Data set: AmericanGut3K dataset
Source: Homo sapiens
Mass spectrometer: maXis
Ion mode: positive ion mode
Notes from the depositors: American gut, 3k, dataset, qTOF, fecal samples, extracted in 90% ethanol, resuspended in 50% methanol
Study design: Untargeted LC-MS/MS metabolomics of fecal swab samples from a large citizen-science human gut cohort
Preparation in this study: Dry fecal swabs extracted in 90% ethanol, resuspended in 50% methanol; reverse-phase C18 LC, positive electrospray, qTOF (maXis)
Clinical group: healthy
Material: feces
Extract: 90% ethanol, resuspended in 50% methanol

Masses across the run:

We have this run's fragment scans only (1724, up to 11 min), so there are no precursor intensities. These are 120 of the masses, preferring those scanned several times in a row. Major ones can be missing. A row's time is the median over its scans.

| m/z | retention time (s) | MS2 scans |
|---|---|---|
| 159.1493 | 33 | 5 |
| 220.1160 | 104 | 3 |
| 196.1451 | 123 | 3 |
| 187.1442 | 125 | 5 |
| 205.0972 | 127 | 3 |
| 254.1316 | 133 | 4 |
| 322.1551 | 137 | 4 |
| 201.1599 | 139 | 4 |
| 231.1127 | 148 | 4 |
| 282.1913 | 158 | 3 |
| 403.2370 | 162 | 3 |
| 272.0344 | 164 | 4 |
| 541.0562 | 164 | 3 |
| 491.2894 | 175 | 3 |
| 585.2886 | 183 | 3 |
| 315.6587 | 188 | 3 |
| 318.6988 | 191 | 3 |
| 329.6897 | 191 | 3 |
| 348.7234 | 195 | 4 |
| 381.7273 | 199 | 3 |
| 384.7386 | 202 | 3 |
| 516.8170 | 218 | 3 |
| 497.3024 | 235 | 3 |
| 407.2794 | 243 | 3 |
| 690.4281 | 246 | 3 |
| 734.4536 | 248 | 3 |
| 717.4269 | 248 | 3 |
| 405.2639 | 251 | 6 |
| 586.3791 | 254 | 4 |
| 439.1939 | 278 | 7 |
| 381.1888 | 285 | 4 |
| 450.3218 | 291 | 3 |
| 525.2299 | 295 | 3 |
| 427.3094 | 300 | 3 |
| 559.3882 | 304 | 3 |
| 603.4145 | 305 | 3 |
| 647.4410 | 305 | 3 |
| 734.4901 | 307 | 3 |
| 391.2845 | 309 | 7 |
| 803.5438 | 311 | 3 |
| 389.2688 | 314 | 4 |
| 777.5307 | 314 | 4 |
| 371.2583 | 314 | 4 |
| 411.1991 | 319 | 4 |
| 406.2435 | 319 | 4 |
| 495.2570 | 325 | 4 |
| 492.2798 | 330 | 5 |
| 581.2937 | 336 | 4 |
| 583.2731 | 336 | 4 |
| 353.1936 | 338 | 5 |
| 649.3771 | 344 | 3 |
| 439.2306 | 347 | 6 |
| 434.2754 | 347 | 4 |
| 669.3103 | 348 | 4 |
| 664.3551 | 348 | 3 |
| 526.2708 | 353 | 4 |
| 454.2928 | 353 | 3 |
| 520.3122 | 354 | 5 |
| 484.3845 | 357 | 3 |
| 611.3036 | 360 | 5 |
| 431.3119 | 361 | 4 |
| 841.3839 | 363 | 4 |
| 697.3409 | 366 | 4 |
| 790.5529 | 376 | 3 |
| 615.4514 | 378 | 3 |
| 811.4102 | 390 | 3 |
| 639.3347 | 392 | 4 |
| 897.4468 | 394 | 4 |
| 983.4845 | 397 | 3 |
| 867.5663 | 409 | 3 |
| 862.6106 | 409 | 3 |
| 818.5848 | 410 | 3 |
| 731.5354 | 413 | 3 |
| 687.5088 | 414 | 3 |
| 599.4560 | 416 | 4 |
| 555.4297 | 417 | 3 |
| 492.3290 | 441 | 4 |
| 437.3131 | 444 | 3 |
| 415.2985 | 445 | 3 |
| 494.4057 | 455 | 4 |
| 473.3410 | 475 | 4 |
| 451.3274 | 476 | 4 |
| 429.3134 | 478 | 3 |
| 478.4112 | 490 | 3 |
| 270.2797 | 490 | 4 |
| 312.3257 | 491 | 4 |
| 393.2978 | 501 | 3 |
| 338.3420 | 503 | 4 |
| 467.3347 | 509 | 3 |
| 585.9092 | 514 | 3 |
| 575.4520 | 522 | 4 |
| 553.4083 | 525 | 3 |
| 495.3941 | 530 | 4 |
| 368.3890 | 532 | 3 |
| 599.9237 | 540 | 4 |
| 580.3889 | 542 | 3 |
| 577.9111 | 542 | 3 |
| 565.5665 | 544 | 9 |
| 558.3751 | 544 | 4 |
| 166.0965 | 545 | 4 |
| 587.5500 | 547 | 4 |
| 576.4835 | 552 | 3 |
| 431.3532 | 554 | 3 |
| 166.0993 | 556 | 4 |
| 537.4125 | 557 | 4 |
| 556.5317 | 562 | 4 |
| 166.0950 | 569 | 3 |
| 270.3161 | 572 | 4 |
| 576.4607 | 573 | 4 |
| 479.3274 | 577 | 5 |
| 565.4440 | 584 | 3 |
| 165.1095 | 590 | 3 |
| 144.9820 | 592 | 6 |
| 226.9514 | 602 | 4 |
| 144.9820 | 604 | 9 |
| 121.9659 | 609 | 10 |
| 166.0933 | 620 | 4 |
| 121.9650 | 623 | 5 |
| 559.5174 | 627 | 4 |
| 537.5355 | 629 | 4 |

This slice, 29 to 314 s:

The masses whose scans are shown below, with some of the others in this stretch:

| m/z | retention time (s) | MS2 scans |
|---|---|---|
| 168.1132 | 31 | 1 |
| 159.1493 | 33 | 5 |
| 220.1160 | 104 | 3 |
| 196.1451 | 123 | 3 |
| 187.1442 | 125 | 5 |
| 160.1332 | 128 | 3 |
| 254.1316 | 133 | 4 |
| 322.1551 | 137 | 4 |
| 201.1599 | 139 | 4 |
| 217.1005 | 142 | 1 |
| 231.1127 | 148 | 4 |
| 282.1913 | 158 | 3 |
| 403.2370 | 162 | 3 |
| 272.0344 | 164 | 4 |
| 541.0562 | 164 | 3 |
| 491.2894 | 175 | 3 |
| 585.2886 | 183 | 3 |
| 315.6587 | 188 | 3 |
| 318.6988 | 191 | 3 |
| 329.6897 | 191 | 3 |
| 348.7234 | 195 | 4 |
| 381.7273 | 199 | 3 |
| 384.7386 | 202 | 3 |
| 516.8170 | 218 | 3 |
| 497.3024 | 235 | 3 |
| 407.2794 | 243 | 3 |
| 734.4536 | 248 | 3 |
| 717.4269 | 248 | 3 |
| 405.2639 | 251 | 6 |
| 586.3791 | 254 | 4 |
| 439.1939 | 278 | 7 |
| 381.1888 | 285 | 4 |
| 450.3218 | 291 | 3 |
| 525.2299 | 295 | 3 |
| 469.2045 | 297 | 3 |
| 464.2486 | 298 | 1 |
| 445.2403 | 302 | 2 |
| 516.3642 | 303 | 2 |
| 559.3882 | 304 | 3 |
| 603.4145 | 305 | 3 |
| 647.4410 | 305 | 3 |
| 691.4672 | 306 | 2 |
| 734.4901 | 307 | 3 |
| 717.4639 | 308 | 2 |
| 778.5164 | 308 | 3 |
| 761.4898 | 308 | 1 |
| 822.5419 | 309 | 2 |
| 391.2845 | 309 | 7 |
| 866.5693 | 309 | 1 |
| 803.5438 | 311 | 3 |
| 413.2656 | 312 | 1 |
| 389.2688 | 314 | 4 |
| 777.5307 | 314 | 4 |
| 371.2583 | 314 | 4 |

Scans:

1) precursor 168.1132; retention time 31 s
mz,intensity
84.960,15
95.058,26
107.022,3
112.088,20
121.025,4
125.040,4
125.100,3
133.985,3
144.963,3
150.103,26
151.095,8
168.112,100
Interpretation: Tentative composition C8H14N3O+. Possibly formed in the source.

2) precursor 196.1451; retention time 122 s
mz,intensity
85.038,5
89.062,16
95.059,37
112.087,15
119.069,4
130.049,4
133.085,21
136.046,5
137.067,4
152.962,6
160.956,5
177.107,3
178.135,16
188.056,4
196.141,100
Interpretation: Mass differences fit H2O to 178.135. By mass alone: 112.087 C5H10N3+.

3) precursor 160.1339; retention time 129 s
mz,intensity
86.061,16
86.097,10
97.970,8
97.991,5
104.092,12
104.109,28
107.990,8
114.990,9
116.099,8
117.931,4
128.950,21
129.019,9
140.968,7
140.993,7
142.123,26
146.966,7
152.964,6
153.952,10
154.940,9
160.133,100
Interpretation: Tentative composition C8H18NO2+. A better scan would help confirm this.

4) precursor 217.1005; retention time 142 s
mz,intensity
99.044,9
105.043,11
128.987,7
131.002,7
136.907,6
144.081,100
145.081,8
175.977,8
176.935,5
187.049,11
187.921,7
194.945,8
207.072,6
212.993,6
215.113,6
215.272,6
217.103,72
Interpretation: By mass alone: 99.044 C5H7O2+.

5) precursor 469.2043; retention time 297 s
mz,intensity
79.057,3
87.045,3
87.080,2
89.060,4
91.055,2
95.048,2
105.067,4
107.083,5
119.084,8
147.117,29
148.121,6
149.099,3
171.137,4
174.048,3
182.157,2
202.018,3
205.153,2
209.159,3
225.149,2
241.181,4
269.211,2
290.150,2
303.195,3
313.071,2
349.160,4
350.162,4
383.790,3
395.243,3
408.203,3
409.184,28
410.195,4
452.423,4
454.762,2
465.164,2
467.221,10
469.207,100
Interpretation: Tentative composition C21H34NaO10+.
Assigned peaks:
  m/z 87.045 C4H7O2+
  m/z 87.080 C5H11O+
  m/z 89.060 C4H9O2+
  m/z 91.055 C7H7+
  m/z 95.048 C6H7O+
  m/z 147.117 C11H15+
  m/z 171.137 C10H19O2+
  m/z 225.149 C13H21O3+
  m/z 269.211 C16H29O3+
  m/z 303.195 C19H27O3+
  m/z 349.160 C17H26NaO6+
  m/z 409.184 C19H30NaO8+ (loss of C2H4O2)
  m/z 410.195 C21H30O8+•
  m/z 469.207 C21H34NaO10+ precursor

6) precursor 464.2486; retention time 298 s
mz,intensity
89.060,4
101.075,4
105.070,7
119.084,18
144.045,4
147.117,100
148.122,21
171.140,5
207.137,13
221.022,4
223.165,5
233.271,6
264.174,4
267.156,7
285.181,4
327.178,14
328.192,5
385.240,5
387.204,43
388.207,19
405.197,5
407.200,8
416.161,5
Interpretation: Ion formula C21H38NO10+; adduct and structure open. A better scan would help confirm this.

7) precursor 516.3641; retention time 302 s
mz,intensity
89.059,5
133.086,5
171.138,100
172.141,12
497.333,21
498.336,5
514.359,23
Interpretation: By mass alone: 171.138 C10H19O2+. Candidate ion formulas, none certain: C26H50N3O7+, score 0.31.

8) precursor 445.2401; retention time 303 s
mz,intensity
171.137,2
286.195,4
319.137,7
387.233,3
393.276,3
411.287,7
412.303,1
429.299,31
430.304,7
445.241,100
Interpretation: Tentative composition C20H38NaO9+. A better scan would help confirm this.

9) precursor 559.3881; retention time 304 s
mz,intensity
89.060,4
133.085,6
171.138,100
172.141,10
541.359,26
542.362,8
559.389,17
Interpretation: By mass alone: 171.138 C10H19O2+. Candidate ion formulas, none certain: C28H55N4O5S+, score 0.11.

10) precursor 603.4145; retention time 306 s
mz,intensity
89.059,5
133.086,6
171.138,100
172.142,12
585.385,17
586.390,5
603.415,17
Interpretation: By mass alone: 171.138 C10H19O2+, 89.059 C4H9O2+. Candidate ion formulas, none certain: C38H55N2O4+, score 0.60.

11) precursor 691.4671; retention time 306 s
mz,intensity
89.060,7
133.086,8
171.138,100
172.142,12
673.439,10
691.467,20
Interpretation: Tentatively CCCCCCCC(=O)OCCOCCOCCOCCOCCOCCOCCOCCOCCOCCOCCOCCO (C32H64O14, [M+NH4]+). What was isolated is the M+1 isotope of that ion.

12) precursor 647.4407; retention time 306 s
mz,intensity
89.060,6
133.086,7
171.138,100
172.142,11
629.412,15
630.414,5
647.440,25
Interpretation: By mass alone: 171.138 C10H19O2+, 89.060 C4H9O2+. Candidate ion formulas, none certain: C40H59N2O5+, score 0.62; C35H59N4O7+, score 0.09.

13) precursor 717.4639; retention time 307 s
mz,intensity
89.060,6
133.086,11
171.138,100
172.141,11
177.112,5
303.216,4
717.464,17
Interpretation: Likely CCCCCCCC(=O)OCCOCCOCCOCCOCCOCCOCCOCCOCCOCCOCCOCCOCCO (C34H68O15, [M+H]+).
Assigned peaks:
  m/z 89.060 C4H9O2+
  m/z 171.138 C10H19O2+
  m/z 303.216 C16H31O5+
  m/z 717.464 C34H69O15+ precursor
Candidates for C34H68O15 [M+H]+, with the chance of each:
  0.75 CCCCCCCC(=O)OCCOCCOCCOCCOCCOCCOCCOCCOCCOCCOCCOCCOCCO
  0.25 none of these

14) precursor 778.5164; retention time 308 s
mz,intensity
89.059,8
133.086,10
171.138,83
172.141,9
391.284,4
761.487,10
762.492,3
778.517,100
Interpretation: Likely CCCCCCCC(=O)OCCOCCOCCOCCOCCOCCOCCOCCOCCOCCOCCOCCOCCOCCO (C36H72O16, [M+NH4]+).
Assigned peaks:
  m/z 89.059 C4H9O2+
  m/z 171.138 C10H19O2+
  m/z 391.284 C24H39O4+
  m/z 761.487 C36H73O16+ (loss of NH3)
  m/z 778.517 C36H76NO16+ precursor
Candidates for C36H72O16 [M+NH4]+, with the chance of each:
  0.72 CCCCCCCC(=O)OCCOCCOCCOCCOCCOCCOCCOCCOCCOCCOCCOCCOCCOCCO
  0.04 CCCCC(CC)C(=O)OCCOCCOCCOCCOCCOCCOCCOCCOCCOCCOCCOCCOCCOCCO
  0.24 none of these

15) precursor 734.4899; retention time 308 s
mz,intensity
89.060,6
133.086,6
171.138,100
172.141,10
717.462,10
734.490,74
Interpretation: Elutes with scan 13, and the two masses fit one molecule, C34H68O15, as [M+H]+ there and [M+NH4]+ here. Likely CCCCCCCC(=O)OCCOCCOCCOCCOCCOCCOCCOCCOCCOCCOCCOCCOCCO (C34H68O15, [M+NH4]+).
Assigned peaks:
  m/z 89.060 C4H9O2+
  m/z 171.138 C10H19O2+
  m/z 717.462 C34H69O15+ (loss of NH3)
  m/z 734.490 C34H72NO15+ precursor
Candidates for C34H68O15 [M+NH4]+, with the chance of each:
  0.74 CCCCCCCC(=O)OCCOCCOCCOCCOCCOCCOCCOCCOCCOCCOCCOCCOCCO
  0.04 CCCCC(CC)C(=O)OCCOCCOCCOCCOCCOCCOCCOCCOCCOCCOCCOCCOCCO
  0.22 none of these

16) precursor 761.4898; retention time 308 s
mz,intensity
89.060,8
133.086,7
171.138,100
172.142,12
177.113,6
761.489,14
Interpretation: Comes out with scan 14, and together they fit one molecule, C36H72O16, as [M+NH4]+ there and [M+H]+ here. Tentatively CCCCCCCC(=O)OCCOCCOCCOCCOCCOCCOCCOCCOCCOCCOCCOCCOCCOCCO (C36H72O16, [M+H]+). Likely class: Fatty Acyls.
Assigned peaks:
  m/z 89.060 C4H9O2+
  m/z 171.138 C10H19O2+
  m/z 761.489 C36H73O16+ precursor
Candidates for C36H72O16 [M+H]+, with the chance of each:
  0.70 CCCCCCCC(=O)OCCOCCOCCOCCOCCOCCOCCOCCOCCOCCOCCOCCOCCOCCO
  0.06 CCCCC(CC)C(=O)OCCOCCOCCOCCOCCOCCOCCOCCOCCOCCOCCOCCOCCOCCO
  0.24 none of these

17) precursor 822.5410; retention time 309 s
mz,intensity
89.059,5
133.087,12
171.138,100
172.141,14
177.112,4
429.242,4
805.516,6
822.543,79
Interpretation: Likely CCCCCCCC(=O)OCCOCCOCCOCCOCCOCCOCCOCCOCCOCCOCCOCCOCCOCCOCCO (C38H76O17, [M+NH4]+). Likely class: Fatty Acyls.
Assigned peaks:
  m/z 89.059 C4H9O2+
  m/z 171.138 C10H19O2+
  m/z 429.242 C29H33O3+
  m/z 805.516 C38H77O17+ (loss of NH3)
  m/z 822.543 C38H80NO17+ precursor
Candidates for C38H76O17 [M+NH4]+, with the chance of each:
  0.73 CCCCCCCC(=O)OCCOCCOCCOCCOCCOCCOCCOCCOCCOCCOCCOCCOCCOCCOCCO
  0.04 CCCCC(CC)C(=O)OCCOCCOCCOCCOCCOCCOCCOCCOCCOCCOCCOCCOCCOCCOCCO
  0.23 none of these

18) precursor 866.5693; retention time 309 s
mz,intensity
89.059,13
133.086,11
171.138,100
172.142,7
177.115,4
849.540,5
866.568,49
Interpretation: Likely CCCCCCCC(=O)OCCOCCOCCOCCOCCOCCOCCOCCOCCOCCOCCOCCOCCOCCOCCOCCO (C40H80O18, [M+NH4]+). Likely class: Fatty Acyls.
Assigned peaks:
  m/z 89.059 C4H9O2+
  m/z 171.138 C10H19O2+
  m/z 849.540 C40H81O18+ (loss of NH3)
  m/z 866.568 C40H84NO18+ precursor
Candidates for C40H80O18 [M+NH4]+, with the chance of each:
  0.71 CCCCCCCC(=O)OCCOCCOCCOCCOCCOCCOCCOCCOCCOCCOCCOCCOCCOCCOCCOCCO
  0.29 none of these

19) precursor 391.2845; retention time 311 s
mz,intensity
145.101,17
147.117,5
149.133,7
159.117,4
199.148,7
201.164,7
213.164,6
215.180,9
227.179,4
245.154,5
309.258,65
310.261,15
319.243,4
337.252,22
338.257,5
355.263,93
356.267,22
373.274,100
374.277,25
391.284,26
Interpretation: [M+H]+, C24H38O4, CC(CCC(=O)O)C1CCC2C3CCC4CC(O)CCC4(C)C3CC(=O)C12C, 12-Ketolithocholic acid [level 2].
Assigned peaks:
  m/z 145.101 C11H13+
  m/z 149.133 C11H17+
  m/z 199.148 C15H19+
  m/z 201.164 C15H21+
  m/z 213.164 C16H21+
  m/z 215.180 C16H23+
  m/z 227.179 C17H23+
  m/z 245.154 C16H21O2+
  m/z 309.258 C23H33+
  m/z 319.243 C24H31+
  m/z 337.252 C24H33O+ (loss of 3 H2O)
  m/z 355.263 C24H35O2+ (loss of 2 H2O)
  m/z 373.274 C24H37O3+ (loss of H2O)
  m/z 391.284 C24H39O4+ precursor

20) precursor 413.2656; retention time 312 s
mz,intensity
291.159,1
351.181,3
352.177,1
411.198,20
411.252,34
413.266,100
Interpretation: Elutes with scan 19, and the two masses fit one molecule, C24H38O4, as [M+H]+ there and [M+Na]+ here. So this ion is probably C24H38NaO4+.

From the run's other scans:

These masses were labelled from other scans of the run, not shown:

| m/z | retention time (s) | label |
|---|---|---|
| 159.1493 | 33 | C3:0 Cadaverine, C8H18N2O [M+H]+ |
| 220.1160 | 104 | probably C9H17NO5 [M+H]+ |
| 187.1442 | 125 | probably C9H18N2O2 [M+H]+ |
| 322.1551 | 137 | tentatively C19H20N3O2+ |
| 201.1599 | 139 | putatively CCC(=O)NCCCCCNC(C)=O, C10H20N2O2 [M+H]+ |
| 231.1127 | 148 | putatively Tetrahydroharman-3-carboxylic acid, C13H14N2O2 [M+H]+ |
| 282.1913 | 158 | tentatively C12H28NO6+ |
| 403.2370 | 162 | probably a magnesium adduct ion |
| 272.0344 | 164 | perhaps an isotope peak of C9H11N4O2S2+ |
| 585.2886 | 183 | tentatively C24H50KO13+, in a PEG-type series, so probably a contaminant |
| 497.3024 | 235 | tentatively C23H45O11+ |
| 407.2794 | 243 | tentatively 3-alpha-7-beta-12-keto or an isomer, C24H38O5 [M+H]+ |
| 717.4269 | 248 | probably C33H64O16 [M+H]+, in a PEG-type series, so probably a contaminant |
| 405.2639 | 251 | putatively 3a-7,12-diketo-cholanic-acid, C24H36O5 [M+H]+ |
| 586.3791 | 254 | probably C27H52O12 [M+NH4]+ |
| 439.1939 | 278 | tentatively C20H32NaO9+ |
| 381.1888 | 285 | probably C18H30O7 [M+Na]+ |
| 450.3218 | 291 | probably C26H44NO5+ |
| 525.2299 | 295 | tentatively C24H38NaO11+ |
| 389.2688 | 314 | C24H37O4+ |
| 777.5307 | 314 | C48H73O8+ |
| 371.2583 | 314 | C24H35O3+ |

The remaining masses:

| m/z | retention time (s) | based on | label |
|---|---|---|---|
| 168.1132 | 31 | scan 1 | tentatively C8H14N3O+ |
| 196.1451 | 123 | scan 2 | unknown |
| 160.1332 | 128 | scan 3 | tentatively C8H18NO2+ |
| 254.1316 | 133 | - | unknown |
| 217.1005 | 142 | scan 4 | unknown |
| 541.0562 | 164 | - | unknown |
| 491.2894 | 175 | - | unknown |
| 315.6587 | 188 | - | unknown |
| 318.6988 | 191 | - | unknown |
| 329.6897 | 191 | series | likely an ethoxylated polymer, in a series with steps of C2H4O |
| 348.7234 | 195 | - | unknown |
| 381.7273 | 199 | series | likely an ethoxylated polymer, in a series with steps of C2H4O |
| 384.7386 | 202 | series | likely an ethoxylated polymer, in a series with steps of C2H4O |
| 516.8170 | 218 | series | likely an ethoxylated polymer, in a series with steps of C2H4O |
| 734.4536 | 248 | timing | probably [M+NH4]+ of the molecule that gives 717.4269 (C33H64O16), in a PEG-type series, so probably a contaminant |
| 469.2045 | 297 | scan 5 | tentatively C21H34NaO10+ |
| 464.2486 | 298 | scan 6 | probably C21H38NO10+ |
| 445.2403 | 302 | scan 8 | tentatively C20H38NaO9+ |
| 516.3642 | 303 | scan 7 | unknown |
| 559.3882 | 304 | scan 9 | unknown |
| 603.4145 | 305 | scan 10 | unknown |
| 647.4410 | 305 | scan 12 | unknown |
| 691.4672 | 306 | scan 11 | perhaps an isotope peak of C32H68NO14+ |
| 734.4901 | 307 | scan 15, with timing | probably [M+NH4]+ of the molecule that gives 717.4639 (C34H68O15), usually a lab contaminant |
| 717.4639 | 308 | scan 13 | likely CCCCCCCC(=O)OCCOCCOCCOCCOCCOCCOCCOCCOCCOCCOCCOCCOCCO, C34H68O15 [M+H]+, usually a lab contaminant |
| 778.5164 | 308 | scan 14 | likely CCCCCCCC(=O)OCCOCCOCCOCCOCCOCCOCCOCCOCCOCCOCCOCCOCCOCCO, C36H72O16 [M+NH4]+, usually a lab contaminant |
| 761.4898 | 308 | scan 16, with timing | probably [M+H]+ of the molecule that gives 778.5164 (C36H72O16), usually a lab contaminant |
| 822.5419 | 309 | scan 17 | likely CCCCCCCC(=O)OCCOCCOCCOCCOCCOCCOCCOCCOCCOCCOCCOCCOCCOCCOCCO, C38H76O17 [M+NH4]+, usually a lab contaminant |
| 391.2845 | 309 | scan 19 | putatively 12-Ketolithocholic acid, C24H38O4 [M+H]+ |
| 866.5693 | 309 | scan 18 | likely CCCCCCCC(=O)OCCOCCOCCOCCOCCOCCOCCOCCOCCOCCOCCOCCOCCOCCOCCOCCO, C40H80O18 [M+NH4]+, usually a lab contaminant |
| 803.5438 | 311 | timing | probably [2M+Na]+ of the molecule that gives 391.2845 (putatively 12-Ketolithocholic acid) |
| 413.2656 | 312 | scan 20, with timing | probably [M+Na]+ of the molecule that gives 391.2845 (putatively 12-Ketolithocholic acid) |

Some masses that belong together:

- At 248 s, 2 masses probably come from one molecule, C33H64O16, in a PEG-type series, so probably a contaminant: 717.4269 [M+H]+ and 734.4536 [M+NH4]+.
- At 308 s, 2 masses probably come from one molecule, likely CCCCCCCC(=O)OCCOCCOCCOCCOCCOCCOCCOCCOCCOCCOCCOCCOCCO (C34H68O15), usually a lab contaminant: 717.4639 [M+H]+ and 734.4901 [M+NH4]+.
- At 308 s, 2 masses probably come from one molecule, likely CCCCCCCC(=O)OCCOCCOCCOCCOCCOCCOCCOCCOCCOCCOCCOCCOCCOCCO (C36H72O16), usually a lab contaminant: 778.5164 [M+NH4]+ and 761.4898 [M+H]+.
- At 309 s, 3 masses probably come from one molecule, putatively 12-Ketolithocholic acid (C24H38O4): 391.2845 [M+H]+, 413.2656 [M+Na]+ and 803.5438 [2M+Na]+.